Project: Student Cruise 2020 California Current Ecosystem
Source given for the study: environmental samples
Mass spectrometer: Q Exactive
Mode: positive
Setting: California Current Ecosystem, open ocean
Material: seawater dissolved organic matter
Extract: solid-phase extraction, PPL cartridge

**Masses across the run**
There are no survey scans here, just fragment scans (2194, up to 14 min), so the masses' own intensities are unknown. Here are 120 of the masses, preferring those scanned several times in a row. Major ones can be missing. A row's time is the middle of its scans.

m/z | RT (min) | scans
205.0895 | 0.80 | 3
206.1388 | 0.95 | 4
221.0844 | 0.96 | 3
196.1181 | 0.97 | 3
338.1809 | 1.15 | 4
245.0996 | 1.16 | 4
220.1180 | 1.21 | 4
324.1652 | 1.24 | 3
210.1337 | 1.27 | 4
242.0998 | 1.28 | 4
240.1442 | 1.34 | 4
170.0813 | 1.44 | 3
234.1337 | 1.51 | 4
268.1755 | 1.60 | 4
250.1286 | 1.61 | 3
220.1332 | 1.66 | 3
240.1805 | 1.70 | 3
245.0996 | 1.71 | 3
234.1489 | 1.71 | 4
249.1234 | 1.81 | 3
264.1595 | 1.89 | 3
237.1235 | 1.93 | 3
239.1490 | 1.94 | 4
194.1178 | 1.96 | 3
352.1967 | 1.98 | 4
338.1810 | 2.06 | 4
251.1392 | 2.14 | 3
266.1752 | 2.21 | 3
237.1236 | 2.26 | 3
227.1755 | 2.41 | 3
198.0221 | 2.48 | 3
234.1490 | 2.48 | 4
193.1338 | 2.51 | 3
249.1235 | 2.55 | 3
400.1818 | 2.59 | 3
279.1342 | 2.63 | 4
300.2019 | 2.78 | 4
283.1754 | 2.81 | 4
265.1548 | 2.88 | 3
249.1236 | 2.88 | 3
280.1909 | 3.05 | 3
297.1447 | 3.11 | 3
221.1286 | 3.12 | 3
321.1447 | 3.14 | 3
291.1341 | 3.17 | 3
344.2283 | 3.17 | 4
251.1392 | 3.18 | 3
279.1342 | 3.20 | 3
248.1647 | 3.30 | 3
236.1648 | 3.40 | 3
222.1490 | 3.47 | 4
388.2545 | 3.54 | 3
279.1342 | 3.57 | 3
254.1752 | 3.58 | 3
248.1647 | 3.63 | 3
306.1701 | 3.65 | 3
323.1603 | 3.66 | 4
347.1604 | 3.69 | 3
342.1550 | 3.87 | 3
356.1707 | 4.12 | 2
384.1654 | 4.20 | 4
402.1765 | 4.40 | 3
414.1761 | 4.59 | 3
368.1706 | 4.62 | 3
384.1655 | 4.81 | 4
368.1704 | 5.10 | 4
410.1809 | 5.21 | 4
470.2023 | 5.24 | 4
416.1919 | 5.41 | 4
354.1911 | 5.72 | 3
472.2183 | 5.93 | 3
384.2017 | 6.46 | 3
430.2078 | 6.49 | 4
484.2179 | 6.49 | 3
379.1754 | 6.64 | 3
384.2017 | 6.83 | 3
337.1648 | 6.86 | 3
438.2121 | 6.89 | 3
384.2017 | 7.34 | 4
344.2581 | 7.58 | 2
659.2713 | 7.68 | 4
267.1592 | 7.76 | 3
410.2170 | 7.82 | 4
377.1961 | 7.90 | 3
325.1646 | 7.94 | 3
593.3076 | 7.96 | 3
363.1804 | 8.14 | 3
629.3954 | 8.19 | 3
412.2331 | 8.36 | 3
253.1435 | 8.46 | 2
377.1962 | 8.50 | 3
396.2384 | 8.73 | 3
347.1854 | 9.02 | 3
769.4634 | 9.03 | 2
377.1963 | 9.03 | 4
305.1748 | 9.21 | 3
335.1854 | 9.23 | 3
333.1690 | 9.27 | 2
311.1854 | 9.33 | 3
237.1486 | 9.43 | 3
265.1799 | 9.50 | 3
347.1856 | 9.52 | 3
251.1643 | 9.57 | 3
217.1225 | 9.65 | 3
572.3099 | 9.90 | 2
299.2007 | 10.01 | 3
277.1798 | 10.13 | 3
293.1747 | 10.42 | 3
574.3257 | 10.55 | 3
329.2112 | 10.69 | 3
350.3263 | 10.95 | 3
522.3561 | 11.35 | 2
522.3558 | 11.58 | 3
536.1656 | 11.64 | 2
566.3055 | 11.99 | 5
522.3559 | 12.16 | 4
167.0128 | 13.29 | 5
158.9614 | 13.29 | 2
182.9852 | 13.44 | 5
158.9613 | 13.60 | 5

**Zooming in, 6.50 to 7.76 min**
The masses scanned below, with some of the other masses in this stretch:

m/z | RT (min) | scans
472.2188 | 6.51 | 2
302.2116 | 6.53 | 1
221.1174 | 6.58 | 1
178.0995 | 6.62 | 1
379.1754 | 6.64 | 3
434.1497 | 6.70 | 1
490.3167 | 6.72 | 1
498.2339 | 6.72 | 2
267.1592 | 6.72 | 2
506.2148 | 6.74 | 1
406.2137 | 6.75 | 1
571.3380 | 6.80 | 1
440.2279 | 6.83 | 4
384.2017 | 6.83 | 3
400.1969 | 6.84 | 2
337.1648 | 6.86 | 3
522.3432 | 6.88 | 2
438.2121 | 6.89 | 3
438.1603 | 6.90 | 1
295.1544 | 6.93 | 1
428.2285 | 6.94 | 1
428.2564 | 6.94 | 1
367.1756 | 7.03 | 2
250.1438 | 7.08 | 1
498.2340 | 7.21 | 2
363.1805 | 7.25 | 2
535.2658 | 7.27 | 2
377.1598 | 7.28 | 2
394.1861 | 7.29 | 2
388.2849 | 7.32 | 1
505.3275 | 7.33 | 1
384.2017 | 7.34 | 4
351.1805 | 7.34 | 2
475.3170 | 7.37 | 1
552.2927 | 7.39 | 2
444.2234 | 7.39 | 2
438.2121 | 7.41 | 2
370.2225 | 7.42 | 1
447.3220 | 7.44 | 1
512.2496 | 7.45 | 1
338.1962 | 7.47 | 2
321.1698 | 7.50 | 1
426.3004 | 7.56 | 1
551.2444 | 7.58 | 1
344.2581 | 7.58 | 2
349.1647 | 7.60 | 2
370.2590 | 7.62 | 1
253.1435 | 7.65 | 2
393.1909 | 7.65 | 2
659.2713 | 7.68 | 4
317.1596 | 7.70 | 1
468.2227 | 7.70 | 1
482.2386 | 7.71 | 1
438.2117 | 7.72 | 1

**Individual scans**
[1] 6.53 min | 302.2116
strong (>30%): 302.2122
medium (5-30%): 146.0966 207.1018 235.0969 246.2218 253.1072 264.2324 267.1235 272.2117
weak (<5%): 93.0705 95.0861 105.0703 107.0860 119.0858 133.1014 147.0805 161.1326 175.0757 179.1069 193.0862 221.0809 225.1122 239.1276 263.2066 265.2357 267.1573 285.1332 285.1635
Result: Fragments with one fitting formula: 161.1326 C12H17+, 147.0805 C10H11O+, 146.0966 C10H12N+, 119.0858 C9H11+, 107.0860 C8H11+, 105.0703 C8H9+, 95.0861 C7H11+, 93.0705 C7H9+. No confident formula. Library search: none.

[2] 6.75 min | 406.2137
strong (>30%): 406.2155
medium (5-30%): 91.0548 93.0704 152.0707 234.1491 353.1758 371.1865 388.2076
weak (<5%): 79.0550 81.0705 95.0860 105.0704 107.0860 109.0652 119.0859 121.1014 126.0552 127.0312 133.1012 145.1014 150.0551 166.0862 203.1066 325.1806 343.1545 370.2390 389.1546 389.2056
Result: Mass differences fit HCl to 370.2390. Fragments with one fitting formula: 152.0707 C8H10NO2+, 150.0551 C8H8NO2+, 126.0552 C6H8NO2+, 121.1014 C9H13+, 119.0859 C9H11+, 109.0652 C7H9O+, 107.0860 C8H11+, 105.0704 C8H9+, 95.0860 C7H11+, 93.0704 C7H9+, 91.0548 C7H7+, 81.0705 C6H9+, 79.0550 C6H7+. No confident formula. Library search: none.

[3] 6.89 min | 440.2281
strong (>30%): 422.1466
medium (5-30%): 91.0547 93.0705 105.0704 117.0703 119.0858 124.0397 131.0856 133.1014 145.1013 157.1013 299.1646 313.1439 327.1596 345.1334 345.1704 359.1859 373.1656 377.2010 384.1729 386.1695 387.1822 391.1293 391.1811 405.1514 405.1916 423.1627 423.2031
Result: Likely formula C22H30O8 ([M+NH4]+, ion C22H34NO8+).
Peak formulas, by exact mass: 423.2031: C22H31O8+ (loss of NH3); 405.1916: C22H29O7+ (loss of H2O + NH3); 387.1822: C22H27O6+ (loss of 2 H2O + NH3); 373.1656: C21H25O6+; 359.1859: C21H27O5+; 345.1704: C20H25O5+; 345.1334: C19H21O6+; 327.1596: C20H23O4+; 313.1439: C19H21O4+; 299.1646: C19H23O3+; 157.1013: C12H13+; 131.0856: C10H11+; 119.0858: C9H11+; 117.0703: C9H9+; 105.0704: C8H9+; 93.0705: C7H9+; 91.0547: C7H7+

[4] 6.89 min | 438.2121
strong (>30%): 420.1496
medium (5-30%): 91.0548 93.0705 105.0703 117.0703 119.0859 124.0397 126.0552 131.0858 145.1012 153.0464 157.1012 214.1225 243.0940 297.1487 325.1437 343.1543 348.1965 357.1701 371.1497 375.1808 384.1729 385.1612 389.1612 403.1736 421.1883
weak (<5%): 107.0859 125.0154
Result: Likely formula C22H28O8 ([M+NH4]+, ion C22H32NO8+). Much of the strong signal is not assigned to this ion.

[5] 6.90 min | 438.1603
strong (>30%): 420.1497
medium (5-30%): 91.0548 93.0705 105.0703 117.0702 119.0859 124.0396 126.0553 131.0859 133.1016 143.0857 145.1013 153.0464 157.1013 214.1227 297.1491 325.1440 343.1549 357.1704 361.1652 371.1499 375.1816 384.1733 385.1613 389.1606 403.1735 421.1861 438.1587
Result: Fragments with one fitting formula: 157.1013 C12H13+, 143.0857 C11H11+, 131.0859 C10H11+, 126.0553 C6H8NO2+, 124.0396 C6H6NO2+, 119.0859 C9H11+, 117.0702 C9H9+, 105.0703 C8H9+, 93.0705 C7H9+, 91.0548 C7H7+. No confident formula. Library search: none.

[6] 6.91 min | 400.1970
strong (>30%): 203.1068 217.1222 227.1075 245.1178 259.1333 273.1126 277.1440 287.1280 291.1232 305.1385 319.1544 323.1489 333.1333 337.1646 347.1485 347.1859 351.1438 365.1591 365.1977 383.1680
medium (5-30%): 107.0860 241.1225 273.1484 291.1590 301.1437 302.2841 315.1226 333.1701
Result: Likely formula C19H26O8 ([M+NH4]+, ion C19H30NO8+).
Peak formulas, by exact mass: 333.1333: C18H21O6+; 319.1544: C18H23O5+; 305.1385: C17H21O5+; 301.1437: C18H21O4+; 291.1232: C16H19O5+; 287.1280: C17H19O4+; 277.1440: C16H21O4+; 273.1126: C16H17O4+; 259.1333: C16H19O3+; 241.1225: C16H17O2+; 217.1222: C14H17O2+; 203.1068: C13H15O2+; 107.0860: C8H11+

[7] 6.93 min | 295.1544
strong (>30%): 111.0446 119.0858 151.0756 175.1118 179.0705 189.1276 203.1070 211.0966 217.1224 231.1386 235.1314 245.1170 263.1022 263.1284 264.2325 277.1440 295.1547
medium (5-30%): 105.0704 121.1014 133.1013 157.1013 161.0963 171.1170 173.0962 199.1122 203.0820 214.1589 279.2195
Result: Likely formula C16H22O5 ([M+H]+, ion C16H23O5+).
Peak formulas, by exact mass: 295.1547: precursor; 277.1440: C16H21O4+ (loss of H2O); 263.1284: C15H19O4+ (loss of CH4O); 231.1386: C15H19O2+ (loss of CH2O2 + H2O); 217.1224: C14H17O2+ (loss of C2H6O3); 211.0966: C11H15O4+ (loss of C5H8O); 203.1070: C13H15O2+ (loss of C3H8O3); 199.1122: C14H15O+; 189.1276: C13H17O+; 179.0705: C10H11O3+; 175.1118: C12H15O+; 173.0962: C12H13O+; 171.1170: C13H15+; 161.0963: C11H13O+; 157.1013: C12H13+; 151.0756: C9H11O2+; 121.1014: C9H13+; 119.0858: C9H11+; 111.0446: C6H7O2+; 105.0704: C8H9+

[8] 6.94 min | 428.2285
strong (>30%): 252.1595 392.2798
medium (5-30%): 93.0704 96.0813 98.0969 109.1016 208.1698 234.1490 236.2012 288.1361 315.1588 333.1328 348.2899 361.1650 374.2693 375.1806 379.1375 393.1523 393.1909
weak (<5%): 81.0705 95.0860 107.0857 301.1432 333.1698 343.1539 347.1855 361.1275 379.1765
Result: The ion is C21H34NO8+. A better scan would help confirm this.

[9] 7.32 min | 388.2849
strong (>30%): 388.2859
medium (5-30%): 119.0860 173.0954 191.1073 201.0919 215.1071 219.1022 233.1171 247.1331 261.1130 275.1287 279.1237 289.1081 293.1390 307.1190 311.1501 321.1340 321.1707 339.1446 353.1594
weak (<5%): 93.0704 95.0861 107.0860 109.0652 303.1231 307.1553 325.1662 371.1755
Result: Tentative composition C24H38NO3+.

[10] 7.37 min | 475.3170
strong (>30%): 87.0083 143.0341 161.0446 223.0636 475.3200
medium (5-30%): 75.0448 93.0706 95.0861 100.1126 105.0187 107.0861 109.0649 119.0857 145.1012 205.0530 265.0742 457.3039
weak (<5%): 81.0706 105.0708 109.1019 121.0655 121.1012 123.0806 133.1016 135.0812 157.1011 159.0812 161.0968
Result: Precursor ion composition C27H43N2O5+; no structure assigned.
Peak formulas, by exact mass: 475.3200: precursor; 223.0636: C14H9NO2+•; 161.0968: C11H13O+; 161.0446: C6H9O5+; 159.0812: C11H11O+; 157.1011: C12H13+; 143.0341: C6H7O4+; 135.0812: C9H11O+; 123.0806: C8H11O+; 121.1012: C9H13+; 121.0655: C8H9O+; 119.0857: C9H11+; 109.1019: C8H13+; 109.0649: C7H9O+; 107.0861: C8H11+; 105.0708: C8H9+; 105.0187: C3H5O4+; 100.1126: C6H14N+; 95.0861: C7H11+; 93.0706: C7H9+; 87.0083: C3H3O3+; 81.0706: C6H9+; 75.0448: C3H7O2+

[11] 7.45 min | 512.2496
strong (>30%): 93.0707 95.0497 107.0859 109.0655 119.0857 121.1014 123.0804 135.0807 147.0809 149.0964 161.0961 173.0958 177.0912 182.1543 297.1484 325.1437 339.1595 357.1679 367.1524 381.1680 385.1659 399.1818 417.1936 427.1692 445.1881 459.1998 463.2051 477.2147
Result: The ion is C25H38NO10+.
Peak formulas, by exact mass: 477.2147: C25H33O9+ (loss of H2O + NH3); 445.1881: C24H29O8+; 399.1818: C23H27O6+; 385.1659: C22H25O6+; 182.1543: C11H20NO+; 177.0912: C11H13O2+; 173.0958: C12H13O+; 161.0961: C11H13O+; 149.0964: C10H13O+; 147.0809: C10H11O+; 135.0807: C9H11O+; 123.0804: C8H11O+; 121.1014: C9H13+; 119.0857: C9H11+; 109.0655: C7H9O+; 107.0859: C8H11+; 95.0497: C6H7O+; 93.0707: C7H9+

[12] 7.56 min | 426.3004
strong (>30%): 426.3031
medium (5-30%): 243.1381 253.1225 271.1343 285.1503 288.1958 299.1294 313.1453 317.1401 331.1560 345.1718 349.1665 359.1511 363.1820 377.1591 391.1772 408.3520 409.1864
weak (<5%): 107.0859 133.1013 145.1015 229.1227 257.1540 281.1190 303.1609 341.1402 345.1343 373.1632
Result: Fragments with one fitting formula: 107.0859 C8H11+. No confident formula. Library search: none.

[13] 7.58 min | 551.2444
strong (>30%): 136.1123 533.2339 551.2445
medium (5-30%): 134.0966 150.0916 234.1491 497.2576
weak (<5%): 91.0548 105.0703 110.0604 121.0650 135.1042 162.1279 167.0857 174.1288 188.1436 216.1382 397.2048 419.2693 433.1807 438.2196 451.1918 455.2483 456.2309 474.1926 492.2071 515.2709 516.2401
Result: Fragments with one fitting formula: 174.1288 C12H16N+, 162.1279 C11H16N+, 150.0916 C9H12NO+, 136.1123 C9H14N+, 134.0966 C9H12N+, 121.0650 C8H9O+, 110.0604 C6H8NO+, 105.0703 C8H9+, 91.0548 C7H7+. Ranked ion formulas (unconfirmed): C29H41Cl2N2O4+ 0.12. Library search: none.

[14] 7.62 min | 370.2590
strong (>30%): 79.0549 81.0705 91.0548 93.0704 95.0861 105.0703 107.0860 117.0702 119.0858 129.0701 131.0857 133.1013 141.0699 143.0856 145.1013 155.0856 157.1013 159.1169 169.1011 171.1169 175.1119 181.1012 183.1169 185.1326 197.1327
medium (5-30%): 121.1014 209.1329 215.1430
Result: The ion is C20H36NO5+.
Peak formulas, by exact mass: 197.1327: C15H17+; 185.1326: C14H17+; 183.1169: C14H15+; 181.1012: C14H13+; 175.1119: C12H15O+; 171.1169: C13H15+; 169.1011: C13H13+; 159.1169: C12H15+; 157.1013: C12H13+; 155.0856: C12H11+; 143.0856: C11H11+; 141.0699: C11H9+; 131.0857: C10H11+; 129.0701: C10H9+; 121.1014: C9H13+; 119.0858: C9H11+; 117.0702: C9H9+; 107.0860: C8H11+; 105.0703: C8H9+; 95.0861: C7H11+; 93.0704: C7H9+; 91.0548: C7H7+; 81.0705: C6H9+; 79.0549: C6H7+

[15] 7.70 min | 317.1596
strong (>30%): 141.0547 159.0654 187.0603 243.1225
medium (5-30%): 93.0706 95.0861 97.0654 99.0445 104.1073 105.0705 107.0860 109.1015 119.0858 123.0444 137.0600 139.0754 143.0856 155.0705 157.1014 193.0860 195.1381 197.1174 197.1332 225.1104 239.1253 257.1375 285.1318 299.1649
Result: Likely formula C15H24O7 ([M+H]+, ion C15H25O7+).
Peak formulas, by exact mass: 197.1174: C11H17O3+; 195.1381: C12H19O2+; 187.0603: C8H11O5+; 159.0654: C7H11O4+; 157.1014: C12H13+; 155.0705: C8H11O3+; 143.0856: C11H11+; 141.0547: C7H9O3+; 139.0754: C8H11O2+; 137.0600: C8H9O2+; 123.0444: C7H7O2+; 119.0858: C9H11+; 109.1015: C8H13+; 107.0860: C8H11+; 105.0705: C8H9+; 99.0445: C5H7O2+; 97.0654: C6H9O+; 95.0861: C7H11+; 93.0706: C7H9+

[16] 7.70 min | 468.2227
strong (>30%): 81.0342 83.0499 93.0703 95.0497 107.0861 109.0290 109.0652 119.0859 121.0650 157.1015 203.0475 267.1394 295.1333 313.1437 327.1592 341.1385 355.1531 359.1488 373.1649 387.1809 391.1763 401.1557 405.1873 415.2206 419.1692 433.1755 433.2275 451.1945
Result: The ion is C23H34NO9+.
Peak formulas, by exact mass: 415.2206: C20H33NO8+•; 391.1763: C21H27O7+ (loss of C2H7NO2); 387.1809: C22H27O6+; 373.1649: C21H25O6+; 341.1385: C20H21O5+; 327.1592: C20H23O4+; 157.1015: C12H13+; 121.0650: C8H9O+; 119.0859: C9H11+; 109.0652: C7H9O+; 109.0290: C6H5O2+; 107.0861: C8H11+; 95.0497: C6H7O+; 93.0703: C7H9+; 83.0499: C5H7O+; 81.0342: C5H5O+

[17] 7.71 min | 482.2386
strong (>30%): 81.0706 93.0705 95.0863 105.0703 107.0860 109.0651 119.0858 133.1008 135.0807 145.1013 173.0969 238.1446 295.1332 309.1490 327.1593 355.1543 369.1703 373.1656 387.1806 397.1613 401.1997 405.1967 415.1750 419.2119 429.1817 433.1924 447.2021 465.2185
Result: The ion is C24H36NO9+. A better scan would help confirm this.
Peak formulas, by exact mass: 447.2021: C24H31O8+ (loss of H2O + NH3); 387.1806: C22H27O6+; 373.1656: C21H25O6+; 369.1703: C22H25O5+; 355.1543: C21H23O5+; 238.1446: C13H20NO3+; 173.0969: C12H13O+; 135.0807: C9H11O+; 119.0858: C9H11+; 109.0651: C7H9O+; 107.0860: C8H11+; 105.0703: C8H9+; 95.0863: C7H11+; 93.0705: C7H9+; 81.0706: C6H9+

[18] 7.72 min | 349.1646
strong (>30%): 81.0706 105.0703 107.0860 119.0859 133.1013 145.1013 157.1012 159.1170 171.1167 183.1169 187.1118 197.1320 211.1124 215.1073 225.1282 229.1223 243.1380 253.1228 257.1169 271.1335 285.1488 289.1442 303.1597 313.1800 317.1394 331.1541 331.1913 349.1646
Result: The ion is C19H25O6+.
Peak formulas, by exact mass: 349.1646: precursor; 317.1394: C18H21O5+ (loss of CH4O); 303.1597: C18H23O4+ (loss of CH2O2); 289.1442: C17H21O4+ (loss of C2H4O2); 285.1488: C18H21O3+ (loss of CH2O2 + H2O); 271.1335: C17H19O3+ (loss of C2H6O3); 253.1228: C17H17O2+; 243.1380: C16H19O2+; 229.1223: C15H17O2+; 225.1282: C16H17O+; 215.1073: C14H15O2+; 211.1124: C15H15O+; 187.1118: C13H15O+; 183.1169: C14H15+; 171.1167: C13H15+; 159.1170: C12H15+; 157.1012: C12H13+; 119.0859: C9H11+; 107.0860: C8H11+; 105.0703: C8H9+; 81.0706: C6H9+

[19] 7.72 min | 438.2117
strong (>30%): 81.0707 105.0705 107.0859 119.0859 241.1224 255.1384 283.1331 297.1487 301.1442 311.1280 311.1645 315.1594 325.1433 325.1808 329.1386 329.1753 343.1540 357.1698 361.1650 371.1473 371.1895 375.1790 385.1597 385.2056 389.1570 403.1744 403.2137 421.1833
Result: The ion is C22H32NO8+. Class: Prenol lipids.
Peak formulas, by exact mass: 361.1650: C20H25O6+ (loss of C2H7NO2); 357.1698: C21H25O5+; 329.1753: C20H25O4+; 329.1386: C19H21O5+; 325.1808: C21H25O3+; 315.1594: C19H23O4+; 311.1645: C20H23O3+; 311.1280: C19H19O4+; 301.1442: C18H21O4+; 297.1487: C19H21O3+; 255.1384: C17H19O2+; 241.1224: C16H17O2+; 119.0859: C9H11+; 107.0859: C8H11+; 105.0705: C8H9+; 81.0707: C6H9+

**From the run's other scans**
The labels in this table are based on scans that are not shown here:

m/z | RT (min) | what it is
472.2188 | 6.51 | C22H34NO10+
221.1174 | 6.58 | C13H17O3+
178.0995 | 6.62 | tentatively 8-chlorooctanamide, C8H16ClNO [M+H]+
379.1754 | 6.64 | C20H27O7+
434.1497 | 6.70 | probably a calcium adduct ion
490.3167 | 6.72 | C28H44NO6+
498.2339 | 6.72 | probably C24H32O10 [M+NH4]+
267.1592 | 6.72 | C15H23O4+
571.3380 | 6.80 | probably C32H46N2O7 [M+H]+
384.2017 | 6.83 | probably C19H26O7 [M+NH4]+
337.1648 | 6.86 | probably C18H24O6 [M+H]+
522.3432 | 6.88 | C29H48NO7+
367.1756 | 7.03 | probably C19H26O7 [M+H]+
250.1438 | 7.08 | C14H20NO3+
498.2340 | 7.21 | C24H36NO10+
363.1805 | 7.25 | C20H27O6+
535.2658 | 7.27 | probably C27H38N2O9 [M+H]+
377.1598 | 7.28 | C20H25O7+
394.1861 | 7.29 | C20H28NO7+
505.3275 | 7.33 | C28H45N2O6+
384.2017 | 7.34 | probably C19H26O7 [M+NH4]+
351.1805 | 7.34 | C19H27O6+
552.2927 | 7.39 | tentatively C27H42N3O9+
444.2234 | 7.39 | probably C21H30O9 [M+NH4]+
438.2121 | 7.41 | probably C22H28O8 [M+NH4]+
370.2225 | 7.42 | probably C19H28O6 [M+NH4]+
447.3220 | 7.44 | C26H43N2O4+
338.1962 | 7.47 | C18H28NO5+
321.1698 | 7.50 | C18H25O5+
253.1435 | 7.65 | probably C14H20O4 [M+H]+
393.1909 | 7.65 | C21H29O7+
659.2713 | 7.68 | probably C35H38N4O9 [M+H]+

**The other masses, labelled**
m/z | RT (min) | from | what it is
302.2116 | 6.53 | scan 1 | unknown
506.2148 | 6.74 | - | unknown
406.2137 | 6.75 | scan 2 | unknown
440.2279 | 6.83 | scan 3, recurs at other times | probably C22H30O8 [M+NH4]+ (perhaps background, or a peak's tail)
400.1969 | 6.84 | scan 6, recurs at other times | probably C19H26O8 [M+NH4]+ (perhaps background, or a peak's tail)
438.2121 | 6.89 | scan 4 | probably C22H28O8 [M+NH4]+ (the spectrum may be mixed)
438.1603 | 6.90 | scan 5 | unknown
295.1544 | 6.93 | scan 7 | probably C16H22O5 [M+H]+
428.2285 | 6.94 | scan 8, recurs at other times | probably C21H34NO8+ (perhaps background, or a peak's tail)
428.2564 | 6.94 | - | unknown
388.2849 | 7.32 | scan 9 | tentatively C24H38NO3+
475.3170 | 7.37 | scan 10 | C27H43N2O5+
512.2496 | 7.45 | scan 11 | C25H38NO10+
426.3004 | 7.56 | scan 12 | unknown
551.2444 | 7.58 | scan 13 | unknown
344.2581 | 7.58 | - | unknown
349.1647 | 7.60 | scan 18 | C19H25O6+
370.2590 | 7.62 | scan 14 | C20H36NO5+
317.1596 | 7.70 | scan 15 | probably C15H24O7 [M+H]+
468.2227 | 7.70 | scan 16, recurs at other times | C23H34NO9+ (perhaps background, or a peak's tail)
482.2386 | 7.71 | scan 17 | probably C24H36NO9+
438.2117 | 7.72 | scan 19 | C22H32NO8+